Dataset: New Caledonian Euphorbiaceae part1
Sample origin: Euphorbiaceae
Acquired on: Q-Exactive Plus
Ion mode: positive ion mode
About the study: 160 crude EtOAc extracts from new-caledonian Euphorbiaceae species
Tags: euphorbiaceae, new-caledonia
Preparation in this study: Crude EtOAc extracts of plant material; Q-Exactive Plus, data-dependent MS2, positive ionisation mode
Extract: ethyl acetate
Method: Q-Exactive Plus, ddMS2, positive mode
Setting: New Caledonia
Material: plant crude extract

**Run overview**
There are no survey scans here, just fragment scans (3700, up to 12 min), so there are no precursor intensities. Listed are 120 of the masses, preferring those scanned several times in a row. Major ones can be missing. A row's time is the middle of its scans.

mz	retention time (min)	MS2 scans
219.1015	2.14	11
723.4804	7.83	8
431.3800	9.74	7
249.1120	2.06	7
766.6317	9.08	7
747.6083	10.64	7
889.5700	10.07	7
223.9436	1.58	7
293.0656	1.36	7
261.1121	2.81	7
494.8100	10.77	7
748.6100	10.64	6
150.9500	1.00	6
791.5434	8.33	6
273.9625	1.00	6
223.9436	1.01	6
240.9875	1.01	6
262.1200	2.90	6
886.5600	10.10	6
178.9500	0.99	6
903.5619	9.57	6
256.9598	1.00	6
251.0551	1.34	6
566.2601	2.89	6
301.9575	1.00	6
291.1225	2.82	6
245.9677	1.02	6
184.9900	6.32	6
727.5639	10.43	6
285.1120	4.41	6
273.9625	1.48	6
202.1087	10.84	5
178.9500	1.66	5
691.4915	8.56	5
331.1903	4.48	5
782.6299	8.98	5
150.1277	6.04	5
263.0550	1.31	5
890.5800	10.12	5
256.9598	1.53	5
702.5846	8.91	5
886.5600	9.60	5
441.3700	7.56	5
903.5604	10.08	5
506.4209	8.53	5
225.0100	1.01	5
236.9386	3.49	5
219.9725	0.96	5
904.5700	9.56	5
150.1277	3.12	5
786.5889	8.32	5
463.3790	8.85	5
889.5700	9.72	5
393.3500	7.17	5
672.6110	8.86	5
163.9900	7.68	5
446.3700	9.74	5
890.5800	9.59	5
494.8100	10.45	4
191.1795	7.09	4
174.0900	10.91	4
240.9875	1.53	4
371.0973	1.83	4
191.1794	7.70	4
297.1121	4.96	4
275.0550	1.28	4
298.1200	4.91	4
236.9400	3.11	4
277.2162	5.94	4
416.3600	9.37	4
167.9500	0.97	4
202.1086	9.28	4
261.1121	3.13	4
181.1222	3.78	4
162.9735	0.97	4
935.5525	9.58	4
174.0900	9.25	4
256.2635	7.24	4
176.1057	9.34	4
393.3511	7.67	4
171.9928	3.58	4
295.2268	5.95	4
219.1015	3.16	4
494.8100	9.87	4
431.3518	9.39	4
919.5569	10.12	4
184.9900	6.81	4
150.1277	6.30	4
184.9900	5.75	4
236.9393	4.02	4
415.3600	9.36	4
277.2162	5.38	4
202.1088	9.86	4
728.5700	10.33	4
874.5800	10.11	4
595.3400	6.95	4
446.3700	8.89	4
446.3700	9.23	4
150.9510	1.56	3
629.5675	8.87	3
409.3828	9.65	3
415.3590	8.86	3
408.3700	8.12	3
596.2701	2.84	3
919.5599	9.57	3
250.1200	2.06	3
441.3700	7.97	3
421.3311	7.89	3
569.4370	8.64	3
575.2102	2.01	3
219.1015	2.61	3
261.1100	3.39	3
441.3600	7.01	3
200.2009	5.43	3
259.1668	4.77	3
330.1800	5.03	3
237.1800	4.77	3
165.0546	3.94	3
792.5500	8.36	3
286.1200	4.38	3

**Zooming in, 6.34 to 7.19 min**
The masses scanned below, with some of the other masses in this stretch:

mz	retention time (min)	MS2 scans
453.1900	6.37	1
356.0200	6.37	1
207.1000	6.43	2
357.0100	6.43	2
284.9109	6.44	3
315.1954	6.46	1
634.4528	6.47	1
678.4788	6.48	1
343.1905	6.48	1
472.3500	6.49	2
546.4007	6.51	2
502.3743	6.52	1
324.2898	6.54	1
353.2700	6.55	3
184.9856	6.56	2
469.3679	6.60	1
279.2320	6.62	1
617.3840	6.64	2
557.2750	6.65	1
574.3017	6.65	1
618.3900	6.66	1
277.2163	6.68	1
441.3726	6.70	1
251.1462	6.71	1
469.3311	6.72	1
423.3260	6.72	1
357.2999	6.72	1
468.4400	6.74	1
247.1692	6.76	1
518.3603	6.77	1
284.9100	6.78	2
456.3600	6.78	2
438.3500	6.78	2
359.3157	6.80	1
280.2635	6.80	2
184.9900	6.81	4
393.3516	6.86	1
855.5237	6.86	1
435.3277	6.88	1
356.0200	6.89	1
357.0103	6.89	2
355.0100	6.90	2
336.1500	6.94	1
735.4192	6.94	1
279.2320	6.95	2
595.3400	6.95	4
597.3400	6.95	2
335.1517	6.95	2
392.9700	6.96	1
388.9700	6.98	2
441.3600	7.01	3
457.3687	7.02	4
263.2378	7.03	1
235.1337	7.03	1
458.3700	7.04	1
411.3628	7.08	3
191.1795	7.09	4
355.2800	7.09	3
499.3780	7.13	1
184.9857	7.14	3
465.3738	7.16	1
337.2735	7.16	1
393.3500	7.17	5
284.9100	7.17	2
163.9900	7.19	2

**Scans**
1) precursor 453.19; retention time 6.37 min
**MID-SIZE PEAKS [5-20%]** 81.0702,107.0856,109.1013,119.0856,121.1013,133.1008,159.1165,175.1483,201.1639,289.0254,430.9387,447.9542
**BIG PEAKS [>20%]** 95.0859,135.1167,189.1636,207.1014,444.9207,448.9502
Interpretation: By mass alone: 135.1167 C10H15+, 133.1008 C10H13+, 121.1013 C9H13+, 109.1013 C8H13+, 95.0859 C7H11+.

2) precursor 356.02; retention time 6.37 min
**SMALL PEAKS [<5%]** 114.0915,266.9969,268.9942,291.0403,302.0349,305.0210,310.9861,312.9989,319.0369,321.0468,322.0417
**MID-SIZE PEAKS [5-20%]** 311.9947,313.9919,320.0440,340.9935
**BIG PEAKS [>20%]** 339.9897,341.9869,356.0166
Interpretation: By mass alone: 114.0915 C6H12NO+.

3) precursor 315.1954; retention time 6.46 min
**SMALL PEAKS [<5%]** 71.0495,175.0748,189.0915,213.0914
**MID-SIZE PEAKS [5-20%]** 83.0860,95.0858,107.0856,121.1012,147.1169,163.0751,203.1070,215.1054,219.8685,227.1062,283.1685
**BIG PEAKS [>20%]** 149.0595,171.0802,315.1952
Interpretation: By mass alone: 171.0802 C12H11O+, 147.1169 C11H15+, 121.1012 C9H13+, 107.0856 C8H11+, 95.0858 C7H11+.

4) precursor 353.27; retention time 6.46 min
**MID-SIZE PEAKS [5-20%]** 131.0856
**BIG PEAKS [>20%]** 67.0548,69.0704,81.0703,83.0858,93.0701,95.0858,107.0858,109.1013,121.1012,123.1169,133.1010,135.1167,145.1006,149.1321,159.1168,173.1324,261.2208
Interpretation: Fragment formulas: 121.1012 C9H13+, 109.1013 C8H13+, 95.0858 C7H11+, 93.0701 C7H9+, 81.0703 C6H9+, 67.0548 C5H7+. Lipid MG 18:3 (C21H36O4, [M+H]+), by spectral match.

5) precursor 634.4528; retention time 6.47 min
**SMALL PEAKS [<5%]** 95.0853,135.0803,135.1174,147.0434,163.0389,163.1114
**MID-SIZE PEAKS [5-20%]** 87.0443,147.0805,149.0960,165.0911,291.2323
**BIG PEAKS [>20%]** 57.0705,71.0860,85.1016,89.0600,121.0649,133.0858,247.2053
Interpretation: Formula C33H60O10, ion [M+NH4]+. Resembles Nonoxynol-9 (CCCCCCCCCc1ccc(OCCOCCOCCOCCOCCOCCOCCOCCOCCO)cc1) but not peak for peak; possibly an isomer.

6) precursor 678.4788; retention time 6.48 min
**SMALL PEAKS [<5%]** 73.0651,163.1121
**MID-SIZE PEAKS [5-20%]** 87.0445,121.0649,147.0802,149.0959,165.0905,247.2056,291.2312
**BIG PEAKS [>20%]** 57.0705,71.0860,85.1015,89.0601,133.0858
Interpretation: By mass alone: 133.0858 C6H13O3+, 121.0649 C8H9O+, 89.0601 C4H9O2+, 85.1015 C6H13+, 71.0860 C5H11+.

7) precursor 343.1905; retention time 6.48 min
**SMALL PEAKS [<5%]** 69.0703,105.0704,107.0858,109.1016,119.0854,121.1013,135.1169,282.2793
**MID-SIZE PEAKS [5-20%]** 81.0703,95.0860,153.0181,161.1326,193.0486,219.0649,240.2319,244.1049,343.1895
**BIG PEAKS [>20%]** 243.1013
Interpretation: By mass alone: 161.1326 C12H17+, 153.0181 C7H5O4+, 95.0860 C7H11+, 81.0703 C6H9+.

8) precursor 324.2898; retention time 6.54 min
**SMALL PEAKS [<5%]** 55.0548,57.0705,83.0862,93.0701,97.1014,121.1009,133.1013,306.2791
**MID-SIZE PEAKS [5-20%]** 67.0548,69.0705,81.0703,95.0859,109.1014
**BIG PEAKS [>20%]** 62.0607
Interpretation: Peaks explained: 95.0859 C7H11+, 81.0703 C6H9+, 62.0607 C2H8NO+. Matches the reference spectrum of NAE 18:2: C20H37NO2, ion [M+H]+.

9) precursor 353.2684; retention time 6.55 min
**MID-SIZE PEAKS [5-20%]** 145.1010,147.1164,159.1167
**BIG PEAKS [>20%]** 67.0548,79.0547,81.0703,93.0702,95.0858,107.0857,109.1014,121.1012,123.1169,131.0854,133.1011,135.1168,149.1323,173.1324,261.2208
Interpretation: MG 18:3, C21H36O4, [M+H]+ (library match).

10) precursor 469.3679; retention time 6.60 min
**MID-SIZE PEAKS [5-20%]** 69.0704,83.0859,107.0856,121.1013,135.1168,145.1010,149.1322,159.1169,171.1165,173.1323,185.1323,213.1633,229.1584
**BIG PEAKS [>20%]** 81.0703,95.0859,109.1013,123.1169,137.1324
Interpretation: Assigned product ions: 137.1324 C10H17+, 95.0859 C7H11+. Formula only (level 4): C31H48O3, [M+H]+.

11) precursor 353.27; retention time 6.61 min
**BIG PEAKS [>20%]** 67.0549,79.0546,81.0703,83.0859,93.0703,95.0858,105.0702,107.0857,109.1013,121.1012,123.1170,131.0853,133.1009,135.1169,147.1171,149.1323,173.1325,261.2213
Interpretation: Assigned product ions: 95.0858 C7H11+, 81.0703 C6H9+. C21H36O4, seen as [M+H]+: MG 18:3.

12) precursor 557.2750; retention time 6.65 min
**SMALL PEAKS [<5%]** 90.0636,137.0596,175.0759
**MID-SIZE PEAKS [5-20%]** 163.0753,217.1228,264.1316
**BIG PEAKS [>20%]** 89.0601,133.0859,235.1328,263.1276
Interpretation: By mass alone: 133.0859 C6H13O3+, 89.0601 C4H9O2+.

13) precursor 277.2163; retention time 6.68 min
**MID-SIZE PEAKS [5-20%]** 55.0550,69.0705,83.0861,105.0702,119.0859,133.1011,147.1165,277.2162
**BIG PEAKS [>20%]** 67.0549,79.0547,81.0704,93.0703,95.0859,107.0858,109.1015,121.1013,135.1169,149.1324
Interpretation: Lipid FA 18:3;O (C18H30O3, [M+H-H2O]+), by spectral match.

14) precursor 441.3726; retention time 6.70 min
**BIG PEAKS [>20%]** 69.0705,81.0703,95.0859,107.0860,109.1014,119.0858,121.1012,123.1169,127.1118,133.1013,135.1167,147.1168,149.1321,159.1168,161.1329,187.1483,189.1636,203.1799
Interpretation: Peaks explained: 135.1167 C10H15+, 121.1012 C9H13+, 109.1014 C8H13+, 107.0860 C8H11+, 95.0859 C7H11+, 69.0705 C5H9+. C30H48O2, [M+H]+: 22-Hydoxy-2-hopen-1-one or an isomer (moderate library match). C12(C)CCC3C(C)(C)C=CC(=O)C3(C)C1CCC1C3(C)CCC(C(C)(C)O)C3CCC12C

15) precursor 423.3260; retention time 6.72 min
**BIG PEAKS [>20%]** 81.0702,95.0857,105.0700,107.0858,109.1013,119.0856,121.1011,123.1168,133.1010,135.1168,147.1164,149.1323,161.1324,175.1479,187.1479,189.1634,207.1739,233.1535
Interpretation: By mass alone: 149.1323 C11H17+, 119.0856 C9H11+, 109.1013 C8H13+, 105.0700 C8H9+, 95.0857 C7H11+.

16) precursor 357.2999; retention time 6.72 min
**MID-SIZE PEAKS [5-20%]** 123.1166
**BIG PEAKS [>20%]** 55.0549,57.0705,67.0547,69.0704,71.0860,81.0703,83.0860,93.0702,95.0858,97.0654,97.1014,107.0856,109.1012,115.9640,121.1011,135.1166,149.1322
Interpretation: Fragments: 135.1166 C10H15+, 121.1011 C9H13+, 95.0858 C7H11+, 81.0703 C6H9+. MG 18:1, C21H40O4, [M+H]+ (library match). The chain is known only by its carbons and double bonds.

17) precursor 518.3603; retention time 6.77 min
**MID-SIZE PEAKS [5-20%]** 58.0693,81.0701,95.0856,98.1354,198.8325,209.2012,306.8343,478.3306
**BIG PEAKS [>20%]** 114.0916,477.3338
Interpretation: By mass alone: 114.0916 C6H12NO+, 95.0856 C7H11+, 81.0701 C6H9+.

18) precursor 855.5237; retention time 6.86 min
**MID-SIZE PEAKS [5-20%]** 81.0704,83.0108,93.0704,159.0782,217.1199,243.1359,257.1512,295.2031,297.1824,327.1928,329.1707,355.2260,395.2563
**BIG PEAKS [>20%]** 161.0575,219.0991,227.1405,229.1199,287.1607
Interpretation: By mass alone: 93.0704 C7H9+, 81.0704 C6H9+.

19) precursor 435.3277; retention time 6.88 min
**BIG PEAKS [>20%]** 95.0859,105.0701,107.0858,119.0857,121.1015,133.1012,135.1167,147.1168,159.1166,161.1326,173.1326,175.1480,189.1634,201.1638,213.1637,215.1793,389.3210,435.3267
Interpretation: By mass alone: 161.1326 C12H17+, 135.1167 C10H15+, 119.0857 C9H11+, 107.0858 C8H11+, 95.0859 C7H11+.

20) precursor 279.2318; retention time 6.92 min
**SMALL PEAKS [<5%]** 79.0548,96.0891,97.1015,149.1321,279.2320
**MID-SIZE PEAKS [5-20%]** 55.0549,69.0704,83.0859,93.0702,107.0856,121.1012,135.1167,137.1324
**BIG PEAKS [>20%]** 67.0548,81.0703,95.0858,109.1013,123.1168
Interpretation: [M+H-H2O]+ of FA 18:2;O, C18H32O3; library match, given at the level the spectrum supports.

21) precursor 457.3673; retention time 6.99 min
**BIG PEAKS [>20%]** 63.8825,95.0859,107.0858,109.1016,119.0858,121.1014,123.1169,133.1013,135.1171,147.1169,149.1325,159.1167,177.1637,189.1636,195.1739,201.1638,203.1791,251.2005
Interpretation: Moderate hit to Ursolic acid, CC1CCC2(C(=O)O)CCC3(C)C(=CCC4C5(C)CCC(O)C(C)(C)C5CCC43C)C2C1C; C30H48O3 as [M+H]+. The formula is firmer than the structure. The isomer Alpha-Boswellic acid (CC1(C)CCC2(C)CCC3(C)C(=CCC4C5(C)CCC(O)C(C)(C(=O)O)C5CCC43C)C2C1) fits about as well.

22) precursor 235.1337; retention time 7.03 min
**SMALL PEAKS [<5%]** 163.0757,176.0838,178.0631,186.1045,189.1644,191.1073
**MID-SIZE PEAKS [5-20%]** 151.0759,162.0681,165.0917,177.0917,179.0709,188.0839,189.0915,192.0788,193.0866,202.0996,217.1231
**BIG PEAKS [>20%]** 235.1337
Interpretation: By mass alone: 151.0759 C9H11O2+.

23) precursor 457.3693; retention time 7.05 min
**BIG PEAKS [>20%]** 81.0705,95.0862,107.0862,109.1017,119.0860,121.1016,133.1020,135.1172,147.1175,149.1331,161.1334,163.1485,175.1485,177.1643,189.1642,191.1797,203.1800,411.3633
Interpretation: [M+H]+, C30H48O3, CC1CCC2(C(=O)O)CCC3(C)C(=CCC4C5(C)CCC(O)C(C)(C)C5CCC43C)C2C1C, Ursolic acid [level 2] Ambiguous: Oleanolic acid (CC1(C)CCC2(C(=O)O)CCC3(C)C(=CCC4C5(C)CCC(O)C(C)(C)C5CCC43C)C2C1) fits too.

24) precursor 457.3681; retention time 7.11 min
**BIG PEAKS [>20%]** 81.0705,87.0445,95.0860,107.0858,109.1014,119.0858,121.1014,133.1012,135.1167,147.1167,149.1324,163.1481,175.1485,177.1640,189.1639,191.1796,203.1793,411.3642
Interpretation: C30H48O3, [M+H]+: Ursolic acid or an isomer (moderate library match). C1CC2(C(=O)O)CCC(C)C(C)C2C2=CCC3C4(C)CCC(O)C(C)(C)C4CCC3(C)C12C

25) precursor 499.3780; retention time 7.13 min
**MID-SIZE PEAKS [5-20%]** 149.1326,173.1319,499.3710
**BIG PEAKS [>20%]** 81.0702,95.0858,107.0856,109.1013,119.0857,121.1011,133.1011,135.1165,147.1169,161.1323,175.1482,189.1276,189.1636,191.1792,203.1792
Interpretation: Formula C32H50O4, ion [M+H]+. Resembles Ursolic acid 3-acetate (CC(=O)OC1CCC2(C)C(CCC3(C)C2CC=C2C4C(C)C(C)CCC4(C(=O)O)CCC23C)C1(C)C) but not peak for peak; possibly an isomer. Alternative with the same formula: 2a-Acetoxy-3,22-stictandione (CC(=O)OC1CC2(C)C(CCC3(C)C2CCC2C4(C)CCC(C)(C)C(=O)C4CCC23C)C(C)(C)C1=O).

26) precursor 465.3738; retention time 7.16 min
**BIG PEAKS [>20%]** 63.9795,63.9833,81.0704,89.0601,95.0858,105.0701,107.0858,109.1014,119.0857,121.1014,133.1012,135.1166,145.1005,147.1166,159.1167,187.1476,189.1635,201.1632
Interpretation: By mass alone: 121.1014 C9H13+, 109.1014 C8H13+, 107.0858 C8H11+, 95.0858 C7H11+, 89.0601 C4H9O2+.

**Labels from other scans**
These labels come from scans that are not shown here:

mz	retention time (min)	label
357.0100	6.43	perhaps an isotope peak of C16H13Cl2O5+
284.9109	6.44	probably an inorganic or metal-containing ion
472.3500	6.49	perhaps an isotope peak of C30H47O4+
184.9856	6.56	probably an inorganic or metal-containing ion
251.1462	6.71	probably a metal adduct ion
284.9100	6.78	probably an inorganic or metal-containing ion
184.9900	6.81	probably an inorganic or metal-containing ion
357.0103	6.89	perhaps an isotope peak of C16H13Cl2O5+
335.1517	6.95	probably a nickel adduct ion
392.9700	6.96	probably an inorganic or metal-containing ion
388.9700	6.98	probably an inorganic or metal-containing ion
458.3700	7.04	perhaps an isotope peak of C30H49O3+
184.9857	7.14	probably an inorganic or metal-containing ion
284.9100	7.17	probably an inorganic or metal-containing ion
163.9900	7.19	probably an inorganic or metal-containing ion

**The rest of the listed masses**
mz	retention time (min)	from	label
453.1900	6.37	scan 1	unassigned
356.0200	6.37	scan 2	unassigned
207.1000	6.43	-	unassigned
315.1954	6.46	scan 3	unassigned
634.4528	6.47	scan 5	tentatively Nonoxynol-9 or an isomer, C33H60O10 [M+NH4]+, usually a lab contaminant
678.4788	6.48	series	likely an ethoxylated polymer, one of a series with steps of C2H4O
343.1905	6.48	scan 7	unassigned
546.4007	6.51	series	likely an ethoxylated polymer, one of a series with steps of C2H4O
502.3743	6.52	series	likely an ethoxylated polymer, one of a series with steps of C2H4O
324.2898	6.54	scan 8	putatively NAE 18:2, C20H37NO2 [M+H]+
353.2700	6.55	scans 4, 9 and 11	putatively MG 18:3, C21H36O4 [M+H]+
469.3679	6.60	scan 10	probably C31H48O3 [M+H]+
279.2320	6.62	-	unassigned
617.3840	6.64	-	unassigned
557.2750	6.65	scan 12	unassigned
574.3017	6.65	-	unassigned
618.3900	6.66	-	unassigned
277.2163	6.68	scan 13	putatively FA 18:3;O, C18H30O3 [M+H-H2O]+
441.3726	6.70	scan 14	tentatively 22-Hydoxy-2-hopen-1-one or an isomer, C30H48O2 [M+H]+
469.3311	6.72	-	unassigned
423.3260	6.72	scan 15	unassigned
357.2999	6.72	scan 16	putatively MG 18:1, C21H40O4 [M+H]+
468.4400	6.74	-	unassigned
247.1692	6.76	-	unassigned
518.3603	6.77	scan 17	unassigned
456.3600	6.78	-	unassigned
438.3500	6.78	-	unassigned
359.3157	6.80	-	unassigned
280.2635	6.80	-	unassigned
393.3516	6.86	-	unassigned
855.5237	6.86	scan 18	unassigned
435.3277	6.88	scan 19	unassigned
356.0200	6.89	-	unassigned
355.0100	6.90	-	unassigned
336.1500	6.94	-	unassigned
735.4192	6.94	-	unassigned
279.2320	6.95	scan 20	putatively FA 18:2;O, C18H32O3 [M+H-H2O]+
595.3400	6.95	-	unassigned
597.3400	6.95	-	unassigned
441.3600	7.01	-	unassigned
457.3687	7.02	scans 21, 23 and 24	putatively Ursolic acid or an isomer, C30H48O3 [M+H]+
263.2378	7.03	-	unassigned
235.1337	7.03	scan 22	unassigned
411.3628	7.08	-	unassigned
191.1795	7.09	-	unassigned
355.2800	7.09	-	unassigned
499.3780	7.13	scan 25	tentatively Ursolic acid 3-acetate or an isomer, C32H50O4 [M+H]+
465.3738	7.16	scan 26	unassigned
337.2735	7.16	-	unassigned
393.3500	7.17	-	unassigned